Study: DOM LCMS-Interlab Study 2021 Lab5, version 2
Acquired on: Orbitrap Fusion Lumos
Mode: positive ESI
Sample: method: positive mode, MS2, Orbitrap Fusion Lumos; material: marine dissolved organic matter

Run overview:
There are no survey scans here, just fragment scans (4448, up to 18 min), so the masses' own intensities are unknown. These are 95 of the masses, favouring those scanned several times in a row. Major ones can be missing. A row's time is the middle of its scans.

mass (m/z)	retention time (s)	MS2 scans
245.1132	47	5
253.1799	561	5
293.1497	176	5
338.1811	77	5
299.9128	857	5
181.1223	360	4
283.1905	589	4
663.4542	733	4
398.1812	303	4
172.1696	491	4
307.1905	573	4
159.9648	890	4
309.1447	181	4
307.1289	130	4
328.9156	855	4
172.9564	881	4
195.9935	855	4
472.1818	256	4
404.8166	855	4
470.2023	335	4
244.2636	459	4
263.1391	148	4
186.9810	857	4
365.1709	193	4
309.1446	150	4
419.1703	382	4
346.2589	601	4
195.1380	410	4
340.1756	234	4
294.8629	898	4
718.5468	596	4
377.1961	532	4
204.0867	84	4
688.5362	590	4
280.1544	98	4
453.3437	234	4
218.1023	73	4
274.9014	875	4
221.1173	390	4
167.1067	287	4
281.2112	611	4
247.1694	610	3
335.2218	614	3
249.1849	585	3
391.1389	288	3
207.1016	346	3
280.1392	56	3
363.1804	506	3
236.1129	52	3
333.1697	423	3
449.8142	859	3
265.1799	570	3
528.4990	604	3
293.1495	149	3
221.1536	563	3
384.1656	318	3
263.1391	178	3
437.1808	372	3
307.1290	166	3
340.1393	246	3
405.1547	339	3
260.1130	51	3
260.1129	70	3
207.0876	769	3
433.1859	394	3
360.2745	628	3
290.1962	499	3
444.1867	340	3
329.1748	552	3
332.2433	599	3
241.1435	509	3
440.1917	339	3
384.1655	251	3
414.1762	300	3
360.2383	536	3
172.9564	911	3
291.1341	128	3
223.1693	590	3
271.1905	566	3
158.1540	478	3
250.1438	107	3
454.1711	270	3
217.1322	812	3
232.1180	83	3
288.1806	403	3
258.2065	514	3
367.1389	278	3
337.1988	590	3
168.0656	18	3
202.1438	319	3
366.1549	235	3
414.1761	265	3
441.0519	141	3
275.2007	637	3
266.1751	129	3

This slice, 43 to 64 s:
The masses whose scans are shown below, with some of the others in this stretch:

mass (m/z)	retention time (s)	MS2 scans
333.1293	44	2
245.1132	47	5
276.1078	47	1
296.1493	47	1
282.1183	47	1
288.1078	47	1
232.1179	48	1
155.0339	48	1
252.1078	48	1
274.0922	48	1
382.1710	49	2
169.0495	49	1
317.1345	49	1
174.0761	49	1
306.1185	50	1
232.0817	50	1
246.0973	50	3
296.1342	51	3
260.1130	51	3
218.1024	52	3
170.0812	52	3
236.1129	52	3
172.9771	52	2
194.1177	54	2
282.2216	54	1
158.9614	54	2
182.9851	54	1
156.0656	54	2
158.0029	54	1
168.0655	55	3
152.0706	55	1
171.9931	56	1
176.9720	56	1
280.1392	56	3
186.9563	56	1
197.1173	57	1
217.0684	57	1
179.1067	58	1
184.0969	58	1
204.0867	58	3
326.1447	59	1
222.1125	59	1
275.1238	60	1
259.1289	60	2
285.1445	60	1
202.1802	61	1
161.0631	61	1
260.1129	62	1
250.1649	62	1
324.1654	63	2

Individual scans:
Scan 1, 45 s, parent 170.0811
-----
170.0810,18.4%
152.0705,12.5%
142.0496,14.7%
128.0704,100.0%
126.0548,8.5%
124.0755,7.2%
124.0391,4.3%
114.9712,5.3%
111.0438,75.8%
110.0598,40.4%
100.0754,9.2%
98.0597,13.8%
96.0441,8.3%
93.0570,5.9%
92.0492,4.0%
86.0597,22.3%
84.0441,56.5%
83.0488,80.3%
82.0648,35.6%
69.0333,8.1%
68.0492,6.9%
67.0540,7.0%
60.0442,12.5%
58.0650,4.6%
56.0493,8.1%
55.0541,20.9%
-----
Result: Ion formula C8H12NO3+; adduct and structure open. (p = 1.00).
Peaks:
55.0541 = C4H7+
56.0493 = C3H6N+
58.0650 = C3H8N+
60.0442 = C2H6NO+
67.0540 = C5H7+
68.0492 = C4H6N+
69.0333 = C4H5O+
82.0648 = C5H8N+
83.0488 = C5H7O+
84.0441 = C4H6NO+
86.0597 = C4H8NO+
92.0492 = C6H6N+
96.0441 = C5H6NO+
98.0597 = C5H8NO+
100.0754 = C5H10NO+
110.0598 = C6H8NO+
111.0438 = C6H7O2+
124.0391 = C6H6NO2+
124.0755 = C7H10NO+
126.0548 = C6H8NO2+
128.0704 = C6H10NO2+
142.0496 = C6H8NO3+
152.0705 = C8H10NO2+
170.0810 = C8H12NO3+ (precursor)

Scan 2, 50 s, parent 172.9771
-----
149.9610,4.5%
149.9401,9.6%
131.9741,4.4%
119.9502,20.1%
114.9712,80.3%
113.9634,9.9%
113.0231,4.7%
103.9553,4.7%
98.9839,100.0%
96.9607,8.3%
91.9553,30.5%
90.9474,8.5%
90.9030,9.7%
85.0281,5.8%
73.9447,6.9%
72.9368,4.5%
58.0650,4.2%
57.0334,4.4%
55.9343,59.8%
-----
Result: Reads as inorganic or metal-containing ion. (p = 0.80)

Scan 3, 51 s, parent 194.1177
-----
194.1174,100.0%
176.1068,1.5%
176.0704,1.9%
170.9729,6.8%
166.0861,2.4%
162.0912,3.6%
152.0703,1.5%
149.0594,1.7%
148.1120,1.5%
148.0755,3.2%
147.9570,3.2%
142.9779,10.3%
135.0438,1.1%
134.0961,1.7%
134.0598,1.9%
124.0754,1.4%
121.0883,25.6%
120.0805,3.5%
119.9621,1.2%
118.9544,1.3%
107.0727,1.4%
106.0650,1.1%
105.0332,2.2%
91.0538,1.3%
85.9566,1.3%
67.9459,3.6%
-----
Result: Ion formula C11H16NO2+; adduct and structure open. (p = 0.99).
Peaks:
91.0538 = C7H7+
105.0332 = C7H5O+
106.0650 = C7H8N+
120.0805 = C8H10N+
121.0883 = C8H11N+•
124.0754 = C7H10NO+
134.0598 = C8H8NO+
134.0961 = C9H12N+
135.0438 = C8H7O2+
148.0755 = C9H10NO+
148.1120 = C10H14N+
149.0594 = C9H9O2+
152.0703 = C8H10NO2+
162.0912 = C10H12NO+
166.0861 = C9H12NO2+
176.1068 = C11H14NO+
194.1174 = C11H16NO2+ (precursor)

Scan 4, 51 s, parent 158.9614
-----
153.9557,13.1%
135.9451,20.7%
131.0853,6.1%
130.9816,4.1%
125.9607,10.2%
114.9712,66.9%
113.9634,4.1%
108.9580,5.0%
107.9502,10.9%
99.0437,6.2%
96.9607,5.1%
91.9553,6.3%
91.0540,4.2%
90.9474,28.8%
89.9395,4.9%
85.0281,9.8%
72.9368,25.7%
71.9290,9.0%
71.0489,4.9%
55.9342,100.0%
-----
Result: Reads as salt cluster ion. (p = 0.80)

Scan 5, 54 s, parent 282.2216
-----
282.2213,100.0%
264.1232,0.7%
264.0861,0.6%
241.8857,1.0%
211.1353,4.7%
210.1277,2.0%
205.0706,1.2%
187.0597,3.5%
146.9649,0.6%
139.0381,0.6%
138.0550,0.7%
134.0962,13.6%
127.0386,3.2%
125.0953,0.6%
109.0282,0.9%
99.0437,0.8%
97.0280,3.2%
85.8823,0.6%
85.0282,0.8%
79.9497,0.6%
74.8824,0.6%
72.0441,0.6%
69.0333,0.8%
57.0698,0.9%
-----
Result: Ion C20H28N+, likely [M+H]+ of C20H27N; structure open. (p = 0.72).
Chance of each structure for C20H27N [M+H]+:
DBDPA, CC(C)(C)c1ccc(Nc2ccc(C(C)(C)C)cc2)cc1 (43%)
something else (57%)
Peaks:
57.0698 = C4H9+
134.0962 = C9H12N+
210.1277 = C15H16N+
211.1353 = C15H17N+•
282.2213 = C20H28N+ (precursor)

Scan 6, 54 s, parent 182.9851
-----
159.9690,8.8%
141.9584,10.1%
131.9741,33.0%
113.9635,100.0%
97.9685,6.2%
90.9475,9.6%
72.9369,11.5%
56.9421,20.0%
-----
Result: Reads as inorganic or metal-containing ion. (p = 0.80)

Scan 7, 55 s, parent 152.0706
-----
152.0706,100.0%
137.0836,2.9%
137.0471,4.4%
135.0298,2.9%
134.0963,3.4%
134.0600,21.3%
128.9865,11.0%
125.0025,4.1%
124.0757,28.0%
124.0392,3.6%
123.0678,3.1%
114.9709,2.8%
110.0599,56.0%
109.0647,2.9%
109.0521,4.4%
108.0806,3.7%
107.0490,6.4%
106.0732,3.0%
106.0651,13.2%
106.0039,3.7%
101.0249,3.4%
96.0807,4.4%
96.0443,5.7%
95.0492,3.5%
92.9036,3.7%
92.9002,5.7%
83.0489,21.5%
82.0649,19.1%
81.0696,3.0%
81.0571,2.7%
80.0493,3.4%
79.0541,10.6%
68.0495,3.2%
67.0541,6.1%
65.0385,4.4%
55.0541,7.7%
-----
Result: Ion formula C8H10NO2+; adduct and structure open. (p = 1.00).
Peaks:
55.0541 = C4H7+
65.0385 = C5H5+
67.0541 = C5H7+
68.0495 = C4H6N+
79.0541 = C6H7+
80.0493 = C5H6N+
81.0696 = C6H9+
82.0649 = C5H8N+
83.0489 = C5H7O+
95.0492 = C6H7O+
96.0443 = C5H6NO+
96.0807 = C6H10N+
106.0651 = C7H8N+
107.0490 = C7H7O+
108.0806 = C7H10N+
109.0647 = C7H9O+
110.0599 = C6H8NO+
124.0392 = C6H6NO2+
124.0757 = C7H10NO+
134.0600 = C8H8NO+
152.0706 = C8H10NO2+ (precursor)

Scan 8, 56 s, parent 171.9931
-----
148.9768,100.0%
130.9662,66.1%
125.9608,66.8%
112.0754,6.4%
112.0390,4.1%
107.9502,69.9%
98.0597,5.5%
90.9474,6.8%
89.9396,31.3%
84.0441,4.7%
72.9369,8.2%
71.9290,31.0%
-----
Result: Reads as inorganic or metal-containing ion. (p = 0.80)

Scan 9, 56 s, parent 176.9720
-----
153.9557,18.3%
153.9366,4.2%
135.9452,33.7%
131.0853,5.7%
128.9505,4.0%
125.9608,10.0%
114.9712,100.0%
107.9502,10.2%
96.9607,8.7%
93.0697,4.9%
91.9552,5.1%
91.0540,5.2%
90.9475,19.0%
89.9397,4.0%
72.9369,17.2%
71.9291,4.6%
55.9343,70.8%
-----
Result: Reads as inorganic or metal-containing ion. (p = 0.80)

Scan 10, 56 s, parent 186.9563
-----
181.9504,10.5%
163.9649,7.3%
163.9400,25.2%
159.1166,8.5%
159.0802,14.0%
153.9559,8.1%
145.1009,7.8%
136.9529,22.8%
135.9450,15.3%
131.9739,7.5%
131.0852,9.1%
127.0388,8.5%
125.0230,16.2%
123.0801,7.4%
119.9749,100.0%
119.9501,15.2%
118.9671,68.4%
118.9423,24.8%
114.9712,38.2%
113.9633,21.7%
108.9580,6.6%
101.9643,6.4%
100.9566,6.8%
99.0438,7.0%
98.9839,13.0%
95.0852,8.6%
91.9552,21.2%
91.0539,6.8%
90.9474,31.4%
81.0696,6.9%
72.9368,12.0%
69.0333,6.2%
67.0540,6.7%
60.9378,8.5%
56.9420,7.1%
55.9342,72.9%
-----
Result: Reads as inorganic or metal-containing ion. (p = 0.80)

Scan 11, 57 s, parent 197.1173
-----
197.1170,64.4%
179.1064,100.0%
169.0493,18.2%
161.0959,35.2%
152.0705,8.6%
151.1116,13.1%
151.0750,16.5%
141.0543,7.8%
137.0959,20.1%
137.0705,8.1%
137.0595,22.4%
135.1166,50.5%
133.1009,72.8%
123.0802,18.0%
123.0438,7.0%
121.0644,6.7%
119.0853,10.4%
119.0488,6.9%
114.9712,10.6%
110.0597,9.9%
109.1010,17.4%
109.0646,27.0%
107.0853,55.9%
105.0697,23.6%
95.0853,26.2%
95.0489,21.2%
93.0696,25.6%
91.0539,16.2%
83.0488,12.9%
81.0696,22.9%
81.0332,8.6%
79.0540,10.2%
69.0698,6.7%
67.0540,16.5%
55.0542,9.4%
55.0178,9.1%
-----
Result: [M+H]+ of C11H16O3; probably Loliolide, CC1(C)CC(O)CC2(C)OC(=O)C=C12 or a near isomer. (p = 0.78).
Chance of each structure for C11H16O3 [M+H]+:
Loliolide, CC1(C)CC(O)CC2(C)OC(=O)C=C12 (41%)
something else (59%)
Peaks:
55.0178 = C3H3O+
55.0542 = C4H7+
67.0540 = C5H7+
69.0698 = C5H9+
79.0540 = C6H7+
81.0332 = C5H5O+
81.0696 = C6H9+
83.0488 = C5H7O+
91.0539 = C7H7+
93.0696 = C7H9+
95.0489 = C6H7O+
95.0853 = C7H11+
105.0697 = C8H9+
107.0853 = C8H11+
109.0646 = C7H9O+
109.1010 = C8H13+
119.0488 = C8H7O+
119.0853 = C9H11+
121.0644 = C8H9O+
123.0438 = C7H7O2+
123.0802 = C8H11O+
133.1009 = C10H13+
135.1166 = C10H15+
137.0595 = C8H9O2+
137.0959 = C9H13O+
141.0543 = C7H9O3+
151.0750 = C9H11O2+
151.1116 = C10H15O+
161.0959 = C11H13O+
179.1064 = C11H15O2+
197.1170 = C11H17O3+ (precursor)

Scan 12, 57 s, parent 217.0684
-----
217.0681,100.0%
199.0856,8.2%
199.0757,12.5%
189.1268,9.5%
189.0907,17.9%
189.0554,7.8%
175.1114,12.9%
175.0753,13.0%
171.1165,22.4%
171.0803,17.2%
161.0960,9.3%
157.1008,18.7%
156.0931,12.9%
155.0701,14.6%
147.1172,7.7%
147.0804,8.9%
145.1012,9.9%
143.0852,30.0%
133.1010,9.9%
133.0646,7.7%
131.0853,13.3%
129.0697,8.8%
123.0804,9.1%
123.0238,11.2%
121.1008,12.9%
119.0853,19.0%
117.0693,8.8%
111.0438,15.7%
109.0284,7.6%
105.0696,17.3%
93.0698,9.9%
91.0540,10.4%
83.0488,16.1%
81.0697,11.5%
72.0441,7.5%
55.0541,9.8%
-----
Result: Ion formula probably C7H14NaO6+. This scan alone may not settle the call.

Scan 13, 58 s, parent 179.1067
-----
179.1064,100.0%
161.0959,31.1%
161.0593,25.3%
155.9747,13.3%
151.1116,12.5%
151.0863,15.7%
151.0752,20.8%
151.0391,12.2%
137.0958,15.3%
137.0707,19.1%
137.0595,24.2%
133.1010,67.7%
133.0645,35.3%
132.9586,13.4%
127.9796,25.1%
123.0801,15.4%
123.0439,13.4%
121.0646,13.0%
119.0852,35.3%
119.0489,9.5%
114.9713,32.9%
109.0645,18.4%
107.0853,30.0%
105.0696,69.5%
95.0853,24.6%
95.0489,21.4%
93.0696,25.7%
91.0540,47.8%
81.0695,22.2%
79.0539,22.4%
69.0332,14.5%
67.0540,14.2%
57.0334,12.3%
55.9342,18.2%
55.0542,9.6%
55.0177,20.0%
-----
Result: Ion formula C11H15O2+; adduct and structure open. (p = 1.00).
Peaks:
55.0177 = C3H3O+
55.0542 = C4H7+
57.0334 = C3H5O+
67.0540 = C5H7+
69.0332 = C4H5O+
79.0539 = C6H7+
81.0695 = C6H9+
91.0540 = C7H7+
93.0696 = C7H9+
95.0489 = C6H7O+
95.0853 = C7H11+
105.0696 = C8H9+
107.0853 = C8H11+
109.0645 = C7H9O+
119.0489 = C8H7O+
119.0852 = C9H11+
121.0646 = C8H9O+
123.0439 = C7H7O2+
123.0801 = C8H11O+
133.0645 = C9H9O+
133.1010 = C10H13+
137.0595 = C8H9O2+
137.0958 = C9H13O+
151.0752 = C9H11O2+
151.1116 = C10H15O+
161.0959 = C11H13O+
179.1064 = C11H15O2+ (precursor)

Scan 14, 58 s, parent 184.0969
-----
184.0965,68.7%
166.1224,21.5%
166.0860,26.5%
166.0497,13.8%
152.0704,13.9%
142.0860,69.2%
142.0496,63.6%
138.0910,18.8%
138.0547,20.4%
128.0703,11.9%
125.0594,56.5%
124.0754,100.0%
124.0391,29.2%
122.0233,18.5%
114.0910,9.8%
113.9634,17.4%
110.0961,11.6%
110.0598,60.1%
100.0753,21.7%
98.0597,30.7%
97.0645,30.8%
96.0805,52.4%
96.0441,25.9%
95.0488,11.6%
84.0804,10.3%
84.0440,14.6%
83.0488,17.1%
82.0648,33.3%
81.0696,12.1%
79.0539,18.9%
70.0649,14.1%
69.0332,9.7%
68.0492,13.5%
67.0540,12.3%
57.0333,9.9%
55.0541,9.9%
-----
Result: Ion formula C9H14NO3+; adduct and structure open. (p = 0.99).
Peaks:
55.0541 = C4H7+
57.0333 = C3H5O+
67.0540 = C5H7+
68.0492 = C4H6N+
69.0332 = C4H5O+
70.0649 = C4H8N+
79.0539 = C6H7+
81.0696 = C6H9+
82.0648 = C5H8N+
83.0488 = C5H7O+
84.0440 = C4H6NO+
84.0804 = C5H10N+
95.0488 = C6H7O+
96.0441 = C5H6NO+
96.0805 = C6H10N+
97.0645 = C6H9O+
98.0597 = C5H8NO+
100.0753 = C5H10NO+
110.0598 = C6H8NO+
110.0961 = C7H12N+
114.0910 = C6H12NO+
122.0233 = C6H4NO2+
124.0391 = C6H6NO2+
124.0754 = C7H10NO+
125.0594 = C7H9O2+
128.0703 = C6H10NO2+
138.0547 = C7H8NO2+
138.0910 = C8H12NO+
142.0496 = C6H8NO3+
142.0860 = C7H12NO2+
152.0704 = C8H10NO2+
166.0860 = C9H12NO2+
184.0965 = C9H14NO3+ (precursor)

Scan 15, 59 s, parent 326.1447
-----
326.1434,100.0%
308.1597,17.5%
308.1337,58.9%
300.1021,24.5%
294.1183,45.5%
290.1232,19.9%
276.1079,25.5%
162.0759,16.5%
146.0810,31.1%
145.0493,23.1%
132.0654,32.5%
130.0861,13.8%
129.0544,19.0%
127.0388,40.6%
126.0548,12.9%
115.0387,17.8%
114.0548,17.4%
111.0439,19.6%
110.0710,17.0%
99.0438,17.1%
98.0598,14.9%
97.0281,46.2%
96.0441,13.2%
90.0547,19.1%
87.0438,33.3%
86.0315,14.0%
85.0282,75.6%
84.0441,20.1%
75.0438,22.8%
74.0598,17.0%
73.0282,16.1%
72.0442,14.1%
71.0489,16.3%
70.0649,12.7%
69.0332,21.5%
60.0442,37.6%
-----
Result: Ion C12H24NO9+, likely [M+H]+ of C12H23NO9; structure open. (p = 0.96).
Peaks:
60.0442 = C2H6NO+
69.0332 = C4H5O+
70.0649 = C4H8N+
71.0489 = C4H7O+
72.0442 = C3H6NO+
73.0282 = C3H5O2+
74.0598 = C3H8NO+
75.0438 = C3H7O2+
84.0441 = C4H6NO+
85.0282 = C4H5O2+
87.0438 = C4H7O2+
90.0547 = C3H8NO2+
96.0441 = C5H6NO+
97.0281 = C5H5O2+
98.0598 = C5H8NO+
99.0438 = C5H7O2+
111.0439 = C6H7O2+
114.0548 = C5H8NO2+
115.0387 = C5H7O3+
126.0548 = C6H8NO2+
127.0388 = C6H7O3+
129.0544 = C6H9O3+
130.0861 = C6H12NO2+
132.0654 = C5H10NO3+
145.0493 = C6H9O4+
146.0810 = C6H12NO3+
162.0759 = C6H12NO4+
276.1079 = C11H18NO7+
290.1232 = C12H20NO7+
294.1183 = C11H20NO8+
308.1337 = C12H22NO8+
326.1434 = C12H24NO9+ (precursor)

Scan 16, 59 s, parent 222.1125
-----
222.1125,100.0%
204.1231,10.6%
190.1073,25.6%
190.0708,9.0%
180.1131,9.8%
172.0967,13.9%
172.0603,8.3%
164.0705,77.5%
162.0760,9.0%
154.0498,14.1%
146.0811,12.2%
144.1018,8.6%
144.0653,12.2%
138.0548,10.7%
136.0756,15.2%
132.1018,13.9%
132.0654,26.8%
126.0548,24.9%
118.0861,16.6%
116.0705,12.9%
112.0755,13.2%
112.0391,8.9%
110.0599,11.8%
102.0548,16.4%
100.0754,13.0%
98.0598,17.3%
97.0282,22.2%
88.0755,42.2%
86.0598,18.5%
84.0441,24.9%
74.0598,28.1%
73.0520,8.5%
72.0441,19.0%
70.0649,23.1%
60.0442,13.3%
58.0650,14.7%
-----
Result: Ion formula C12H16NO3+; adduct and structure open. (p = 0.94).
Chance of each structure for C12H17NO4 [M+H-H2O]+:
CC(CO)NC(Cc1ccc(O)cc1)C(=O)O (29%)
something else (71%)
Peaks:
58.0650 = C3H8N+
60.0442 = C2H6NO+
70.0649 = C4H8N+
72.0441 = C3H6NO+
74.0598 = C3H8NO+
84.0441 = C4H6NO+
86.0598 = C4H8NO+
88.0755 = C4H10NO+
97.0282 = C5H5O2+
98.0598 = C5H8NO+
100.0754 = C5H10NO+
102.0548 = C4H8NO2+
110.0599 = C6H8NO+
112.0391 = C5H6NO2+
112.0755 = C6H10NO+
116.0705 = C5H10NO2+
118.0861 = C5H12NO2+
126.0548 = C6H8NO2+
132.0654 = C5H10NO3+
136.0756 = C8H10NO+
138.0548 = C7H8NO2+
144.0653 = C6H10NO3+
146.0811 = C6H12NO3+
154.0498 = C7H8NO3+
164.0705 = C9H10NO2+
172.0967 = C8H14NO3+
222.1125 = C12H16NO3+ (precursor)

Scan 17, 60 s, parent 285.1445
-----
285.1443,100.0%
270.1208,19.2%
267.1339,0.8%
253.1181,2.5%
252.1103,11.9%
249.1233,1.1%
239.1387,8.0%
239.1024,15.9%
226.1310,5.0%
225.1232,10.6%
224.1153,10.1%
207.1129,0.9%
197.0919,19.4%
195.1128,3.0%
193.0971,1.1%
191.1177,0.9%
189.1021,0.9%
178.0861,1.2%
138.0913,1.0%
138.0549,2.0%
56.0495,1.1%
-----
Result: Likely Palythene, CC=CNC1=C(OC)C(=NCC(=O)O)CC(O)(CO)C1 (C13H20N2O5, [M+H]+). (p = 0.76). Class: Carboxylic acids and derivatives.
Chance of each structure for C13H20N2O5 [M+H]+:
Palythene, CC=CNC1=C(OC)C(=NCC(=O)O)CC(O)(CO)C1 (76%)
something else (24%)
Peaks:
56.0495 = C3H6N+
138.0549 = C7H8NO2+
138.0913 = C8H12NO+
178.0861 = C10H12NO2+
189.1021 = C11H13N2O+
191.1177 = C11H15N2O+
193.0971 = C10H13N2O2+
195.1128 = C10H15N2O2+
197.0919 = C9H13N2O3+
207.1129 = C11H15N2O2+
224.1153 = C11H16N2O3+•
225.1232 = C11H17N2O3+
226.1310 = C11H18N2O3+•
239.1024 = C11H15N2O4+
239.1387 = C12H19N2O3+
249.1233 = C13H17N2O3+
252.1103 = C12H16N2O4+•
253.1181 = C12H17N2O4+
267.1339 = C13H19N2O4+
270.1208 = C12H18N2O5+•
285.1443 = C13H21N2O5+ (precursor)

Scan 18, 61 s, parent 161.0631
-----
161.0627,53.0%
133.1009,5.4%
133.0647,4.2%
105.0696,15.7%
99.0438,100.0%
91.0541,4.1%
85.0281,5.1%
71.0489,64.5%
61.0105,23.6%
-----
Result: Ranked ion formulas (unconfirmed): C7H13O2S+, score 0.77. If C7H13O2S+: peaks explained: 99.0438 C5H7O2+, 91.0541 C7H7+, 85.0281 C4H5O2+, 71.0489 C4H7O+, 61.0105 C2H5S+.

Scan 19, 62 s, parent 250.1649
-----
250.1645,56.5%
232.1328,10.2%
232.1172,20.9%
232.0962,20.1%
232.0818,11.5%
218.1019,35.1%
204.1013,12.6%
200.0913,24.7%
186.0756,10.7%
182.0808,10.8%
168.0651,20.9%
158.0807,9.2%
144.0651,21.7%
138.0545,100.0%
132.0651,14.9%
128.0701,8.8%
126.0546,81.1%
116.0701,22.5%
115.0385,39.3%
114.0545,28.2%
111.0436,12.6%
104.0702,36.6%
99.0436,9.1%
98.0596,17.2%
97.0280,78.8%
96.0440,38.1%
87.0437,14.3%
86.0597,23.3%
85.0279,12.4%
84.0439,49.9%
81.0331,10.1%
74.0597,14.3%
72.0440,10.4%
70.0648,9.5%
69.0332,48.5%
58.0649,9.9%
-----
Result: Ion formula probably C11H24NO5+. The call may need more than this one scan. (p = 0.63).
Peaks:
69.0332 = C4H5O+
81.0331 = C5H5O+
85.0279 = C4H5O2+
87.0437 = C4H7O2+
97.0280 = C5H5O2+
99.0436 = C5H7O2+
111.0436 = C6H7O2+
115.0385 = C5H7O3+
250.1645 = C11H24NO5+ (precursor)

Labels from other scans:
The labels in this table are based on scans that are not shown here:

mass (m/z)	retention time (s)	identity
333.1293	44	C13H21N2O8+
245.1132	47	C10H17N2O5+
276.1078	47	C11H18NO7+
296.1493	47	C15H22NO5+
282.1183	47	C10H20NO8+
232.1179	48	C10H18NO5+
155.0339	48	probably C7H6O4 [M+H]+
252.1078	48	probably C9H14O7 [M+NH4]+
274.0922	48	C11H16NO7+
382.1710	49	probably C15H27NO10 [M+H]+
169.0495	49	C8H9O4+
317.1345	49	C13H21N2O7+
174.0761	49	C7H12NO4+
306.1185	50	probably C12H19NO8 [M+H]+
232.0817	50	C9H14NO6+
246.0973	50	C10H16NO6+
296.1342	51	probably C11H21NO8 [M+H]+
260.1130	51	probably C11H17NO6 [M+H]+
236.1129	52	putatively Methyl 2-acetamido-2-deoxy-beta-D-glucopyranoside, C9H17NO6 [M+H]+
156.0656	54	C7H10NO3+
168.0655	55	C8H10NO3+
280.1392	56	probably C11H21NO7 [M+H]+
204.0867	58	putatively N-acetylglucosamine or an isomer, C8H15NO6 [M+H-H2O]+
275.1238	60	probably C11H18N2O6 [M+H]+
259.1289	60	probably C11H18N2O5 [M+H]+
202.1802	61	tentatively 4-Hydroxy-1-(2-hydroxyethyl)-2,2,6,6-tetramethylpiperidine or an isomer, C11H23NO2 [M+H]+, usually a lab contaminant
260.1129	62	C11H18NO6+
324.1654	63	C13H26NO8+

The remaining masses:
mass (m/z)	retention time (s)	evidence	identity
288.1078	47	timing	probably [M+H-H2O]+ of the molecule that gives 306.1185 (C12H19NO8)
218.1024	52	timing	probably [M+H-H2O]+ of the molecule that gives 236.1129 (C9H17NO6)
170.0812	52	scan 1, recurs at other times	C8H12NO3+ (perhaps background, or a peak's tail)
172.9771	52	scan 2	probably an inorganic or metal-containing ion
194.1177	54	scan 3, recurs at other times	C11H16NO2+ (perhaps background, or a peak's tail)
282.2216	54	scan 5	probably C20H27N [M+H]+
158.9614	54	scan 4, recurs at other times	probably a salt cluster ion (perhaps background, or a peak's tail)
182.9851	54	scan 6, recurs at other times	probably an inorganic or metal-containing ion (perhaps background, or a peak's tail)
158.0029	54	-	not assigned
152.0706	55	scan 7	C8H10NO2+
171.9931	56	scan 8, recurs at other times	probably an inorganic or metal-containing ion (perhaps background, or a peak's tail)
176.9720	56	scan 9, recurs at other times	probably an inorganic or metal-containing ion (perhaps background, or a peak's tail)
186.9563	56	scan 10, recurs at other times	probably an inorganic or metal-containing ion (perhaps background, or a peak's tail)
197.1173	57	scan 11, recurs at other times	likely Loliolide or an isomer, C11H16O3 [M+H]+ (perhaps background, or a peak's tail)
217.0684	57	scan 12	tentatively C7H14NaO6+
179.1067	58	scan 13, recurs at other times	C11H15O2+ (perhaps background, or a peak's tail)
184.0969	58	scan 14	C9H14NO3+
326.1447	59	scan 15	probably C12H23NO9 [M+H]+
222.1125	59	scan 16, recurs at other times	C12H16NO3+ (perhaps background, or a peak's tail)
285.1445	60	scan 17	likely Palythene, C13H20N2O5 [M+H]+
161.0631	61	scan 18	not assigned
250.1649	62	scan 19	tentatively C11H24NO5+

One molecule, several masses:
- At 50 s, 2 masses probably come from one molecule, C12H19NO8: 306.1185 [M+H]+ and 288.1078 [M+H-H2O]+.
- At 52 s, 2 masses probably come from one molecule, putatively Methyl 2-acetamido-2-deoxy-beta-D-glucopyranoside (C9H17NO6): 236.1129 [M+H]+ and 218.1024 [M+H-H2O]+.